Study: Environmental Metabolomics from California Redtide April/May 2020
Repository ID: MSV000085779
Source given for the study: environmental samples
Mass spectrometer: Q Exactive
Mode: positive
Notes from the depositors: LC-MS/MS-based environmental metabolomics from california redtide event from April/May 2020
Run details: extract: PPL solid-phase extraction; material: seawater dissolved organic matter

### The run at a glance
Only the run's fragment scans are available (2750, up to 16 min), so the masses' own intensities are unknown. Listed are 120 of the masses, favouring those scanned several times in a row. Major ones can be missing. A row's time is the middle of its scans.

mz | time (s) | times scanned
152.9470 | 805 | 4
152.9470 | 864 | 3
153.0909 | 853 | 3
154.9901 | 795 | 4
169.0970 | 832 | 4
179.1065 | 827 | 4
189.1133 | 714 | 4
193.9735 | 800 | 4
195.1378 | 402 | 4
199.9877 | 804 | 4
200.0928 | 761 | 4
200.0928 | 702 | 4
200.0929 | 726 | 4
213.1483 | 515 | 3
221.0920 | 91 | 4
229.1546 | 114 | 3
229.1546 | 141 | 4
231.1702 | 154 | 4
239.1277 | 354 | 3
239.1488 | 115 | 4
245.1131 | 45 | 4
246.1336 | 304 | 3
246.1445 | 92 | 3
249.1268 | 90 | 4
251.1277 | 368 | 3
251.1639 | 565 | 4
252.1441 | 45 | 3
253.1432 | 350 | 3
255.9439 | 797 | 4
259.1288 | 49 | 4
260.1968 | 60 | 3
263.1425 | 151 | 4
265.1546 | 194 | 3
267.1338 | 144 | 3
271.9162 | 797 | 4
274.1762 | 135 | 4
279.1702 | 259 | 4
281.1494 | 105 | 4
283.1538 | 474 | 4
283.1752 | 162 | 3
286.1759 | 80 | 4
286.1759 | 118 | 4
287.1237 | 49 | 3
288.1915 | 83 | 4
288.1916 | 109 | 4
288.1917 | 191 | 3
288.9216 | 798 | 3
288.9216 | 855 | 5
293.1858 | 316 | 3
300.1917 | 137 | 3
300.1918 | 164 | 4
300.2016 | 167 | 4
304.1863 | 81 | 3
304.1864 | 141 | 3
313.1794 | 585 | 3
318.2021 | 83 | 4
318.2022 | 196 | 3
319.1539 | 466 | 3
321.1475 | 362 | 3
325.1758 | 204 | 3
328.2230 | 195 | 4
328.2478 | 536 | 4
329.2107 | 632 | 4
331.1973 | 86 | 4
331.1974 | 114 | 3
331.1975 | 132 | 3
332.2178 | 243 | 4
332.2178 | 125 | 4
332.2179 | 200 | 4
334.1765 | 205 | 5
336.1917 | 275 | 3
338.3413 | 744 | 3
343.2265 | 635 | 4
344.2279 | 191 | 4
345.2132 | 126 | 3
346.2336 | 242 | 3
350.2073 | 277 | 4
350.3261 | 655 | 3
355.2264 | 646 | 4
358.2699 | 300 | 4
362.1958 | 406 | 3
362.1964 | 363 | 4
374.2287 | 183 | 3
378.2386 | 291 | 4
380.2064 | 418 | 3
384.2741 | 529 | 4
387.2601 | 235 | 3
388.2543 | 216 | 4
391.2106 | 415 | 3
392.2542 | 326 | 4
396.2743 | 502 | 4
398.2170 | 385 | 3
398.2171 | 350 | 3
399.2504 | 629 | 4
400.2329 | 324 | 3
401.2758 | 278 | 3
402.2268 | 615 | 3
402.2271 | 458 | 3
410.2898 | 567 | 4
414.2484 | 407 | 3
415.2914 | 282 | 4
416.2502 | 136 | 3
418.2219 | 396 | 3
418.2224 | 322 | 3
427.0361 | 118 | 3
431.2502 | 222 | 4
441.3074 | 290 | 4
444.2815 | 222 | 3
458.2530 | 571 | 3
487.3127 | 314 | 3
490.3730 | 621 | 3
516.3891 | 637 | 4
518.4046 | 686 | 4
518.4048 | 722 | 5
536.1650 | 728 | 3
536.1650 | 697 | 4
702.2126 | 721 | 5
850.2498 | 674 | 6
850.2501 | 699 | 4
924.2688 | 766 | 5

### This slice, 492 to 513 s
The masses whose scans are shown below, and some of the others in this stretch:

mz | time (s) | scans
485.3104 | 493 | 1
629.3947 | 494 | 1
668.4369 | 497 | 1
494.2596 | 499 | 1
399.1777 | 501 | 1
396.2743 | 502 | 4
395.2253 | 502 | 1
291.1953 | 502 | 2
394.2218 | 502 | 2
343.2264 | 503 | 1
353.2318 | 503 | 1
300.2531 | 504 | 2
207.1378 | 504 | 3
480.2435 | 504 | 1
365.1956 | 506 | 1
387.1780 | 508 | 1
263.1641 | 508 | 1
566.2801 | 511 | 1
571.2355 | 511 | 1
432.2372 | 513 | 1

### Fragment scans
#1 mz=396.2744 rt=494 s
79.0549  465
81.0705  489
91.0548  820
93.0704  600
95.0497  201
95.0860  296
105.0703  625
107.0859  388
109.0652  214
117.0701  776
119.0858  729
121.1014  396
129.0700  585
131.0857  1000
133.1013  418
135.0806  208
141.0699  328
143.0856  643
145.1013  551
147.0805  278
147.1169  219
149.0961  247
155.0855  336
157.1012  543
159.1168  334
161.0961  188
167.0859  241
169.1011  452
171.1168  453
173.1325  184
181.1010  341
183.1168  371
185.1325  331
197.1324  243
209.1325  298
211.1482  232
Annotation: Likely formula C22H34O5 ([M+NH4]+, ion C22H38NO5+). Confidence 0.89.
Peaks:
211.1482 C16H19+
209.1325 C16H17+
197.1324 C15H17+
185.1325 C14H17+
183.1168 C14H15+
181.1010 C14H13+
173.1325 C13H17+
171.1168 C13H15+
169.1011 C13H13+
167.0859 C13H11+
161.0961 C11H13O+
159.1168 C12H15+
157.1012 C12H13+
155.0855 C12H11+
149.0961 C10H13O+
147.1169 C11H15+
147.0805 C10H11O+
145.1013 C11H13+
143.0856 C11H11+
141.0699 C11H9+
135.0806 C9H11O+
131.0857 C10H11+
129.0700 C10H9+
119.0858 C9H11+
117.0701 C9H9+
109.0652 C7H9O+
107.0859 C8H11+
105.0703 C8H9+
95.0860 C7H11+
95.0497 C6H7O+
93.0704 C7H9+
91.0548 C7H7+
81.0705 C6H9+
79.0549 C6H7+

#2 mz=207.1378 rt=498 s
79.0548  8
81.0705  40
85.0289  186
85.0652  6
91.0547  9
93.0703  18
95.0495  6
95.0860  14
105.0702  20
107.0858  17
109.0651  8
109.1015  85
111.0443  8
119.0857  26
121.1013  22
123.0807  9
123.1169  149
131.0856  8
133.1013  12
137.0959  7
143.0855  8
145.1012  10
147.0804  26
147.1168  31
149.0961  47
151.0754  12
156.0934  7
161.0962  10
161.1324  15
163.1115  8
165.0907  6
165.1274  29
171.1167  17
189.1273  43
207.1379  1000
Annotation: Composition C13H19O2+; not identified further. Confidence 0.99.
Peaks:
207.1379 C13H19O2+ (precursor)
189.1273 C13H17O+ loss of H2O
171.1167 C13H15+ loss of 2 H2O
165.1274 C11H17O+ loss of C2H2O
163.1115 C11H15O+ loss of C2H4O
161.1324 C12H17+ loss of CH2O2
161.0962 C11H13O+ loss of C2H6O
151.0754 C9H11O2+ loss of C4H8
149.0961 C10H13O+ loss of C3H6O
147.1168 C11H15+ loss of C2H4O2
147.0804 C10H11O+ loss of C3H8O
145.1012 C11H13+ loss of C2H6O2
143.0855 C11H11+
131.0856 C10H11+ loss of C3H8O2
123.1169 C9H15+ loss of C4H4O2
123.0807 C8H11O+ loss of C5H8O
119.0857 C9H11+ loss of C4H8O2
111.0443 C6H7O2+ loss of C7H12
109.1015 C8H13+ loss of C5H6O2
109.0651 C7H9O+ loss of C6H10O
107.0858 C8H11+ loss of C5H8O2
105.0702 C8H9+ loss of C5H10O2
95.0860 C7H11+ loss of C6H8O2
93.0703 C7H9+ loss of C6H10O2
91.0547 C7H7+ loss of C6H12O2
85.0289 C4H5O2+ loss of C9H14
81.0705 C6H9+ loss of C7H10O2
79.0548 C6H7+ loss of C7H12O2

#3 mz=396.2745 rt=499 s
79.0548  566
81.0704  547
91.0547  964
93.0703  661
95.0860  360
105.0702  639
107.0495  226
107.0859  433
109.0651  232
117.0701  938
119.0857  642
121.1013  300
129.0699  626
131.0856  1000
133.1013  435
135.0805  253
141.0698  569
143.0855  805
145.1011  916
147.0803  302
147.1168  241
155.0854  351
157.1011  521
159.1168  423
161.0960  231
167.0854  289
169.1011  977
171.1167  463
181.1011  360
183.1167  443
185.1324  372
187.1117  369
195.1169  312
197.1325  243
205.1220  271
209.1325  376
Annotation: Composition C22H38NO5+; not identified further. Confidence 1.00.
Peaks:
209.1325 C16H17+
205.1220 C13H17O2+ loss of C9H21NO3
197.1325 C15H17+
195.1169 C15H15+
187.1117 C13H15O+
185.1324 C14H17+
183.1167 C14H15+
181.1011 C14H13+
171.1167 C13H15+
169.1011 C13H13+
167.0854 C13H11+
161.0960 C11H13O+
159.1168 C12H15+
157.1011 C12H13+
155.0854 C12H11+
147.1168 C11H15+
147.0803 C10H11O+
145.1011 C11H13+
143.0855 C11H11+
141.0698 C11H9+
135.0805 C9H11O+
131.0856 C10H11+
129.0699 C10H9+
119.0857 C9H11+
117.0701 C9H9+
109.0651 C7H9O+
107.0859 C8H11+
107.0495 C7H7O+
105.0702 C8H9+
95.0860 C7H11+
93.0703 C7H9+
91.0547 C7H7+
81.0704 C6H9+
79.0548 C6H7+

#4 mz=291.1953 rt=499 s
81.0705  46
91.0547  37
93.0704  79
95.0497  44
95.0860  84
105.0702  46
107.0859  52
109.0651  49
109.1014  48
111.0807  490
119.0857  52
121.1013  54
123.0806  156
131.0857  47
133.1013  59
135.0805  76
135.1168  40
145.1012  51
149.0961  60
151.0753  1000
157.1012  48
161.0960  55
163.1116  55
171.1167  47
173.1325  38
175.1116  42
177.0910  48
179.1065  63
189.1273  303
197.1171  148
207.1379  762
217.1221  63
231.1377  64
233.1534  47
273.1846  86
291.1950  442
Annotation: Composition C18H27O3+; not identified further. Confidence 0.99.
Peaks:
291.1950 C18H27O3+ (precursor)
273.1846 C18H25O2+ loss of H2O
233.1534 C15H21O2+ loss of C3H6O
231.1377 C15H19O2+ loss of C3H8O
217.1221 C14H17O2+ loss of C4H10O
207.1379 C13H19O2+ loss of C5H8O
197.1171 C11H17O3+ loss of C7H10
189.1273 C13H17O+ loss of C5H10O2
179.1065 C11H15O2+ loss of C7H12O
177.0910 C11H13O2+ loss of C7H14O
175.1116 C12H15O+ loss of C6H12O2
171.1167 C13H15+ loss of C5H12O3
163.1116 C11H15O+ loss of C7H12O2
161.0960 C11H13O+ loss of C7H14O2
157.1012 C12H13+ loss of C6H14O3
151.0753 C9H11O2+ loss of C9H16O
149.0961 C10H13O+ loss of C8H14O2
145.1012 C11H13+ loss of C7H14O3
135.0805 C9H11O+ loss of C9H16O2
131.0857 C10H11+ loss of C8H16O3
123.0806 C8H11O+ loss of C10H16O2
119.0857 C9H11+ loss of C9H16O3
111.0807 C7H11O+ loss of C11H16O2
109.1014 C8H13+ loss of C10H14O3
109.0651 C7H9O+ loss of C11H18O2
107.0859 C8H11+ loss of C10H16O3
105.0702 C8H9+ loss of C10H18O3
95.0860 C7H11+ loss of C11H16O3
95.0497 C6H7O+ loss of C12H20O2
93.0704 C7H9+ loss of C11H18O3
81.0705 C6H9+

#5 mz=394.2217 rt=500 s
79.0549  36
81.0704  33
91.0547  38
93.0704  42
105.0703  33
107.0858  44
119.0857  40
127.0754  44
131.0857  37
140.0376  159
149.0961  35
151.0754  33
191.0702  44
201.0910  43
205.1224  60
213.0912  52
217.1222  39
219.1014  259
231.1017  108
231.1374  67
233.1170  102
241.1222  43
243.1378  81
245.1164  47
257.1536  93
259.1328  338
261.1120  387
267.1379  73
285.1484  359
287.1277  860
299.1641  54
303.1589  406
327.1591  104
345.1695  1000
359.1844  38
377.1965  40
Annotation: Likely formula C21H28O6 ([M+NH4]+, ion C21H32NO6+). Confidence 0.98.
Peaks:
377.1965 C21H29O6+ loss of NH3
345.1695 C20H25O5+
327.1591 C20H23O4+
303.1589 C18H23O4+ loss of C3H9NO2
299.1641 C19H23O3+
285.1484 C18H21O3+
267.1379 C18H19O2+
261.1120 C15H17O4+ loss of C6H15NO2
259.1328 C16H19O3+ loss of C5H13NO3
257.1536 C17H21O2+ loss of C4H11NO4
243.1378 C16H19O2+ loss of C5H13NO4
233.1170 C14H17O3+ loss of C7H15NO3
231.1374 C15H19O2+ loss of C6H13NO4
231.1017 C14H15O3+ loss of C7H17NO3
219.1014 C13H15O3+ loss of C8H17NO3
213.0912 C14H13O2+
205.1224 C13H17O2+ loss of C8H15NO4
201.0910 C13H13O2+ loss of C8H19NO4
191.0702 C11H11O3+
127.0754 C7H11O2+
119.0857 C9H11+
107.0858 C8H11+
93.0704 C7H9+

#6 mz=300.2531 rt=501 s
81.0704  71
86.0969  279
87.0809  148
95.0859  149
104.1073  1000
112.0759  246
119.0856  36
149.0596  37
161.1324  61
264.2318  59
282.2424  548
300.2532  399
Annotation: Likely formula C17H33NO3 ([M+H]+, ion C17H34NO3+). Confidence 0.93.
Peaks:
300.2532 C17H34NO3+ (precursor)
282.2424 C17H32NO2+ loss of H2O
264.2318 C17H30NO+ loss of 2 H2O
161.1324 C12H17+
112.0759 C6H10NO+ loss of C11H24O2
104.1073 C5H14NO+ loss of C12H20O2
95.0859 C7H11+
87.0809 C5H11O+
86.0969 C5H12N+
81.0704 C6H9+

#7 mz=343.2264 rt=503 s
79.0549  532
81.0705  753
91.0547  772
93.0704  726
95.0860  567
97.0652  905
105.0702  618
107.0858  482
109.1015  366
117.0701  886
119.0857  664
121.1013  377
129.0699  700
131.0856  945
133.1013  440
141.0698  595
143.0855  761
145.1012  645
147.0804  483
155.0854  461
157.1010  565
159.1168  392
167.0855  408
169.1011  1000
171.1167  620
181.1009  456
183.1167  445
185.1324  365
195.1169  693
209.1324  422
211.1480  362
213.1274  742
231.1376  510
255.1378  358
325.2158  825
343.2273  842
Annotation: Elutes with scan 1, and together they fit one molecule, C22H34O5, as [M+NH4]+ there and [M+H-2H2O]+ here. So this ion is probably C22H31O3+.
Peaks:
343.2273 C22H31O3+ (precursor)
325.2158 C22H29O2+ loss of H2O
255.1378 C17H19O2+ loss of C5H12O
231.1376 C15H19O2+ loss of C7H12O
213.1274 C15H17O+ loss of C7H14O2
211.1480 C16H19+ loss of C6H12O3
209.1324 C16H17+ loss of C6H14O3
195.1169 C15H15+ loss of C7H16O3
185.1324 C14H17+ loss of C8H14O3
183.1167 C14H15+ loss of C8H16O3
181.1009 C14H13+ loss of C8H18O3
171.1167 C13H15+ loss of C9H16O3
169.1011 C13H13+ loss of C9H18O3
167.0855 C13H11+ loss of C9H20O3
159.1168 C12H15+ loss of C10H16O3
157.1010 C12H13+ loss of C10H18O3
155.0854 C12H11+ loss of C10H20O3
147.0804 C10H11O+ loss of C12H20O2
145.1012 C11H13+ loss of C11H18O3
143.0855 C11H11+
141.0698 C11H9+
131.0856 C10H11+
129.0699 C10H9+
119.0857 C9H11+
117.0701 C9H9+
109.1015 C8H13+
107.0858 C8H11+
105.0702 C8H9+
97.0652 C6H9O+
95.0860 C7H11+
93.0704 C7H9+
91.0547 C7H7+
81.0705 C6H9+
79.0549 C6H7+

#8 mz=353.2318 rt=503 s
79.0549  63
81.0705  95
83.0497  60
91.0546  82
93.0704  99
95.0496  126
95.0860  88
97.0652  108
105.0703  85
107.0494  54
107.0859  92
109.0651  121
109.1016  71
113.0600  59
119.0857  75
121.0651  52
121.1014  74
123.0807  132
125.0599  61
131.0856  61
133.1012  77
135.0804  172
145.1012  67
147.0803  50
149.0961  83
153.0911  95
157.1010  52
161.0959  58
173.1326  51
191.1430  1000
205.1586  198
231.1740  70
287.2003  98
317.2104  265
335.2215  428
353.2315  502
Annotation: Composition C20H33O5+; not identified further. Confidence 1.00.
Peaks:
353.2315 C20H33O5+ (precursor)
335.2215 C20H31O4+ loss of H2O
287.2003 C19H27O2+
231.1740 C16H23O+ loss of C4H10O4
205.1586 C14H21O+ loss of C6H12O4
191.1430 C13H19O+ loss of C7H14O4
173.1326 C13H17+ loss of C7H16O5
161.0959 C11H13O+ loss of C9H20O4
157.1010 C12H13+
153.0911 C9H13O2+
149.0961 C10H13O+
147.0803 C10H11O+
145.1012 C11H13+
135.0804 C9H11O+
131.0856 C10H11+
125.0599 C7H9O2+
123.0807 C8H11O+
121.0651 C8H9O+
119.0857 C9H11+
113.0600 C6H9O2+
109.1016 C8H13+
109.0651 C7H9O+
107.0859 C8H11+
107.0494 C7H7O+
105.0703 C8H9+
97.0652 C6H9O+
95.0860 C7H11+
95.0496 C6H7O+
93.0704 C7H9+
91.0546 C7H7+
83.0497 C5H7O+
81.0705 C6H9+
79.0549 C6H7+

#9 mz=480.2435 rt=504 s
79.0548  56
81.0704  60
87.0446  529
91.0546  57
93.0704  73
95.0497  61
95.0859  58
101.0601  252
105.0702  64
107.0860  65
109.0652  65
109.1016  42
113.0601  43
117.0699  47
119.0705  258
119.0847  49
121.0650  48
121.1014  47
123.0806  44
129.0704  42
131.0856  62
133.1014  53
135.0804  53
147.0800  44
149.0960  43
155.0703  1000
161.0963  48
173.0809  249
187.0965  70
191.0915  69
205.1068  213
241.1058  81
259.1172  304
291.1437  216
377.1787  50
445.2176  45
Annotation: Likely formula C21H34O11 ([M+NH4]+, ion C21H38NO11+). Confidence 0.95.
Peaks:
291.1437 C13H23O7+ loss of C8H15NO4
259.1172 C12H19O6+
205.1068 C9H17O5+
191.0915 C8H15O5+
187.0965 C9H15O4+
173.0809 C8H13O4+
161.0963 C11H13O+
155.0703 C8H11O3+
149.0960 C10H13O+
147.0800 C10H11O+
135.0804 C9H11O+
131.0856 C10H11+
129.0704 C10H9+
123.0806 C8H11O+
121.0650 C8H9O+
119.0847 C9H11+
119.0705 C5H11O3+
117.0699 C9H9+
113.0601 C6H9O2+
109.1016 C8H13+
109.0652 C7H9O+
107.0860 C8H11+
105.0702 C8H9+
101.0601 C5H9O2+
95.0859 C7H11+
95.0497 C6H7O+
93.0704 C7H9+
91.0546 C7H7+
87.0446 C4H7O2+
81.0704 C6H9+
79.0548 C6H7+

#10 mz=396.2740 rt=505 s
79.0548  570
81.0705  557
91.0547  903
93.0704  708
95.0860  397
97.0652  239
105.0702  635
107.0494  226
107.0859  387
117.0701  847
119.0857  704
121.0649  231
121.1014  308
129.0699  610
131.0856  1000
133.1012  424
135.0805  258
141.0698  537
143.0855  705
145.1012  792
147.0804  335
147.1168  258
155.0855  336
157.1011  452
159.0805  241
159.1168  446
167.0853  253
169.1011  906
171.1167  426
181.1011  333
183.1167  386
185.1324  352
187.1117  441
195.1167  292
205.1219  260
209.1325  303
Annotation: Composition C22H38NO5+; not identified further. Confidence 1.00.
Peaks:
209.1325 C16H17+
205.1219 C13H17O2+ loss of C9H21NO3
195.1167 C15H15+
187.1117 C13H15O+
185.1324 C14H17+
183.1167 C14H15+
181.1011 C14H13+
171.1167 C13H15+
169.1011 C13H13+
167.0853 C13H11+
159.1168 C12H15+
159.0805 C11H11O+
157.1011 C12H13+
155.0855 C12H11+
147.1168 C11H15+
147.0804 C10H11O+
145.1012 C11H13+
143.0855 C11H11+
141.0698 C11H9+
135.0805 C9H11O+
131.0856 C10H11+
129.0699 C10H9+
121.0649 C8H9O+
119.0857 C9H11+
117.0701 C9H9+
107.0859 C8H11+
107.0494 C7H7O+
105.0702 C8H9+
97.0652 C6H9O+
95.0860 C7H11+
93.0704 C7H9+
91.0547 C7H7+
81.0705 C6H9+
79.0548 C6H7+

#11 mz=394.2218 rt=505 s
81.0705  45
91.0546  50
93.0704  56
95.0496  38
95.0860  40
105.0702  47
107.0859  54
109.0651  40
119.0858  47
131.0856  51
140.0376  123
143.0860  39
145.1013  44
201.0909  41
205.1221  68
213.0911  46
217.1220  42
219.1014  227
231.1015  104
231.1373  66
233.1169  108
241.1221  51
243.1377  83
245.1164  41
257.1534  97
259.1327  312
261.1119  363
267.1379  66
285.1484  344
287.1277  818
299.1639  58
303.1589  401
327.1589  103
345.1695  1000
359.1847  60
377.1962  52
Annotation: Likely formula C21H28O6 ([M+NH4]+, ion C21H32NO6+). Confidence 0.96.
Peaks:
377.1962 C21H29O6+ loss of NH3
359.1847 C21H27O5+ loss of H2O + NH3
345.1695 C20H25O5+
327.1589 C20H23O4+
303.1589 C18H23O4+ loss of C3H9NO2
299.1639 C19H23O3+
285.1484 C18H21O3+
267.1379 C18H19O2+
261.1119 C15H17O4+ loss of C6H15NO2
259.1327 C16H19O3+ loss of C5H13NO3
257.1534 C17H21O2+ loss of C4H11NO4
243.1377 C16H19O2+ loss of C5H13NO4
233.1169 C14H17O3+ loss of C7H15NO3
231.1373 C15H19O2+ loss of C6H13NO4
231.1015 C14H15O3+ loss of C7H17NO3
219.1014 C13H15O3+ loss of C8H17NO3
217.1220 C14H17O2+ loss of C7H15NO4
213.0911 C14H13O2+
205.1221 C13H17O2+ loss of C8H15NO4
201.0909 C13H13O2+ loss of C8H19NO4
145.1013 C11H13+
131.0856 C10H11+
119.0858 C9H11+
109.0651 C7H9O+
107.0859 C8H11+
105.0702 C8H9+
95.0860 C7H11+
93.0704 C7H9+
91.0546 C7H7+
81.0705 C6H9+

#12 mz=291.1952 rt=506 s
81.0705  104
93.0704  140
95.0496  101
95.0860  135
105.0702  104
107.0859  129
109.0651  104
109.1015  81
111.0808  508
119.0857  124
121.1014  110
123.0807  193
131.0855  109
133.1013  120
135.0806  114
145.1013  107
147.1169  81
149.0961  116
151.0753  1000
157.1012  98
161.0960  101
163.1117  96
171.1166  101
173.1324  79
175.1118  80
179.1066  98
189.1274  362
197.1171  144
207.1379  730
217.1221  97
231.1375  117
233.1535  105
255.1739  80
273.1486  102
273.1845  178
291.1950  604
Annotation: Composition C18H27O3+; not identified further. Confidence 0.99.
Peaks:
291.1950 C18H27O3+ (precursor)
273.1845 C18H25O2+ loss of H2O
255.1739 C18H23O+ loss of 2 H2O
233.1535 C15H21O2+ loss of C3H6O
231.1375 C15H19O2+ loss of C3H8O
217.1221 C14H17O2+ loss of C4H10O
207.1379 C13H19O2+ loss of C5H8O
197.1171 C11H17O3+ loss of C7H10
189.1274 C13H17O+ loss of C5H10O2
179.1066 C11H15O2+ loss of C7H12O
175.1118 C12H15O+ loss of C6H12O2
173.1324 C13H17+ loss of C5H10O3
171.1166 C13H15+ loss of C5H12O3
163.1117 C11H15O+ loss of C7H12O2
161.0960 C11H13O+ loss of C7H14O2
157.1012 C12H13+ loss of C6H14O3
151.0753 C9H11O2+ loss of C9H16O
149.0961 C10H13O+ loss of C8H14O2
147.1169 C11H15+ loss of C7H12O3
145.1013 C11H13+ loss of C7H14O3
135.0806 C9H11O+ loss of C9H16O2
131.0855 C10H11+ loss of C8H16O3
123.0807 C8H11O+ loss of C10H16O2
119.0857 C9H11+ loss of C9H16O3
111.0808 C7H11O+ loss of C11H16O2
109.1015 C8H13+ loss of C10H14O3
109.0651 C7H9O+ loss of C11H18O2
107.0859 C8H11+ loss of C10H16O3
105.0702 C8H9+ loss of C10H18O3
95.0860 C7H11+ loss of C11H16O3
95.0496 C6H7O+ loss of C12H20O2
93.0704 C7H9+ loss of C11H18O3
81.0705 C6H9+

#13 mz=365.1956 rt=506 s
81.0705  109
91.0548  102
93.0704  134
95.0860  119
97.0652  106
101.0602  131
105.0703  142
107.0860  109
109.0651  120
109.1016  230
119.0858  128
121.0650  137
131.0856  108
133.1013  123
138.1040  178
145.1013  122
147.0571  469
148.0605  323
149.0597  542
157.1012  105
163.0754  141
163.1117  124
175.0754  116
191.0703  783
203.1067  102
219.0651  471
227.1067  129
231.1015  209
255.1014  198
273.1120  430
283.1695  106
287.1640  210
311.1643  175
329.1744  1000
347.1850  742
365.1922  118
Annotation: Likely formula C20H28O6 ([M+H]+, ion C20H29O6+). Confidence 0.94.
Peaks:
365.1922 C20H29O6+ (precursor)
347.1850 C20H27O5+ loss of H2O
329.1744 C20H25O4+ loss of 2 H2O
311.1643 C20H23O3+ loss of 3 H2O
287.1640 C18H23O3+ loss of C2H6O3
283.1695 C19H23O2+
231.1015 C14H15O3+ loss of C6H14O3
219.0651 C12H11O4+ loss of C8H18O2
203.1067 C13H15O2+ loss of C7H14O4
191.0703 C11H11O3+ loss of C9H18O3
175.0754 C11H11O2+ loss of C9H18O4
163.1117 C11H15O+
163.0754 C10H11O2+
157.1012 C12H13+
149.0597 C9H9O2+
145.1013 C11H13+
131.0856 C10H11+
121.0650 C8H9O+
119.0858 C9H11+
109.1016 C8H13+
109.0651 C7H9O+
107.0860 C8H11+
105.0703 C8H9+
101.0602 C5H9O2+
97.0652 C6H9O+
95.0860 C7H11+
93.0704 C7H9+
91.0548 C7H7+
81.0705 C6H9+

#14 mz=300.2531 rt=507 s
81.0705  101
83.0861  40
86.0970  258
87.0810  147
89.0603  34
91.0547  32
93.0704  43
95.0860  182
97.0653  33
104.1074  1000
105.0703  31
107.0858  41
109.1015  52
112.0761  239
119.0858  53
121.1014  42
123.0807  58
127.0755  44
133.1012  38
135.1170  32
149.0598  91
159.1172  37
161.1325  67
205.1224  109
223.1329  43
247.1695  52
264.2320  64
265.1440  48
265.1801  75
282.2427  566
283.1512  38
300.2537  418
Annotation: Likely formula C17H33NO3 ([M+H]+, ion C17H34NO3+). Confidence 0.91.
Peaks:
300.2537 C17H34NO3+ (precursor)
282.2427 C17H32NO2+ loss of H2O
264.2320 C17H30NO+ loss of 2 H2O
161.1325 C12H17+
127.0755 C7H11O2+ loss of C10H23NO
123.0807 C8H11O+
119.0858 C9H11+
112.0761 C6H10NO+ loss of C11H24O2
109.1015 C8H13+ loss of C9H21NO3
107.0858 C8H11+
104.1074 C5H14NO+ loss of C12H20O2
95.0860 C7H11+
93.0704 C7H9+
87.0810 C5H11O+
86.0970 C5H12N+
83.0861 C6H11+
81.0705 C6H9+

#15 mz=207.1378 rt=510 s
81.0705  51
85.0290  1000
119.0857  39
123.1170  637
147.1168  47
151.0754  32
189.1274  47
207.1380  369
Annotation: Composition C13H19O2+; not identified further. Confidence 1.00.
Peaks:
207.1380 C13H19O2+ (precursor)
189.1274 C13H17O+ loss of H2O
147.1168 C11H15+ loss of C2H4O2
123.1170 C9H15+ loss of C4H4O2
85.0290 C4H5O2+ loss of C9H14
81.0705 C6H9+ loss of C7H10O2

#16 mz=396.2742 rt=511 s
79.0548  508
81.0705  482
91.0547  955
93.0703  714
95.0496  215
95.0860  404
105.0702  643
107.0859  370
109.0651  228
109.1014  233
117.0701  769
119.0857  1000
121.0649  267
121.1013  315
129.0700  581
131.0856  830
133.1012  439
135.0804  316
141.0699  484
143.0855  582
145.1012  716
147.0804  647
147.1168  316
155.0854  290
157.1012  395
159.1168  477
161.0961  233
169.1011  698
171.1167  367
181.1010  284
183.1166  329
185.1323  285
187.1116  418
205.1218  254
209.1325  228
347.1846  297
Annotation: Composition C22H38NO5+; not identified further. Confidence 1.00.
Peaks:
209.1325 C16H17+
205.1218 C13H17O2+ loss of C9H21NO3
187.1116 C13H15O+
185.1323 C14H17+
183.1166 C14H15+
181.1010 C14H13+
171.1167 C13H15+
169.1011 C13H13+
161.0961 C11H13O+
159.1168 C12H15+
157.1012 C12H13+
155.0854 C12H11+
147.1168 C11H15+
147.0804 C10H11O+
145.1012 C11H13+
143.0855 C11H11+
141.0699 C11H9+
135.0804 C9H11O+
131.0856 C10H11+
129.0700 C10H9+
121.0649 C8H9O+
119.0857 C9H11+
117.0701 C9H9+
109.1014 C8H13+
109.0651 C7H9O+
107.0859 C8H11+
105.0702 C8H9+
95.0860 C7H11+
95.0496 C6H7O+
93.0703 C7H9+
91.0547 C7H7+
81.0705 C6H9+
79.0548 C6H7+

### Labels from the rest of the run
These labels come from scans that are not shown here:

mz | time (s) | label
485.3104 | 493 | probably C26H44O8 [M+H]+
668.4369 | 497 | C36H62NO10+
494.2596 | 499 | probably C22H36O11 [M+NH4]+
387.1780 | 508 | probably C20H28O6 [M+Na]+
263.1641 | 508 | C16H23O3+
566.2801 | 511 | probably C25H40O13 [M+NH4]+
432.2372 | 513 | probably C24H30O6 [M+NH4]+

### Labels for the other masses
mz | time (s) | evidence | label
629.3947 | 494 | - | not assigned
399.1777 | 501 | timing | probably [M+Na]+ of the molecule that gives 394.2218 (C21H28O6)
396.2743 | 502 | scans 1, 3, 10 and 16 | probably C22H34O5 [M+NH4]+
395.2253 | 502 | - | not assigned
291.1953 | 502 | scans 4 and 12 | C18H27O3+
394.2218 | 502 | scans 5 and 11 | probably C21H28O6 [M+NH4]+
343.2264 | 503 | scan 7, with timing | probably [M+H-2H2O]+ of the molecule that gives 396.2743 (C22H34O5)
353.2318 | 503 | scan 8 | C20H33O5+
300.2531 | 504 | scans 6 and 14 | probably C17H33NO3 [M+H]+
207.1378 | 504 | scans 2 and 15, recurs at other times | C13H19O2+ (perhaps background, or a peak's tail)
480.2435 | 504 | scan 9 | probably C21H34O11 [M+NH4]+
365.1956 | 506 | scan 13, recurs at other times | probably C20H28O6 [M+H]+ (perhaps background, or a peak's tail)
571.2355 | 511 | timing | probably [M+Na]+ of the molecule that gives 566.2801 (C25H40O13)

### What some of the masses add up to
- At 502 s, 2 masses probably come from one molecule, C22H34O5: 396.2743 [M+NH4]+ and 343.2264 [M+H-2H2O]+.
- At 502 s, 2 masses probably come from one molecule, C21H28O6: 394.2218 [M+NH4]+ and 399.1777 [M+Na]+.
- At 511 s, 2 masses probably come from one molecule, C25H40O13: 566.2801 [M+NH4]+ and 571.2355 [M+Na]+.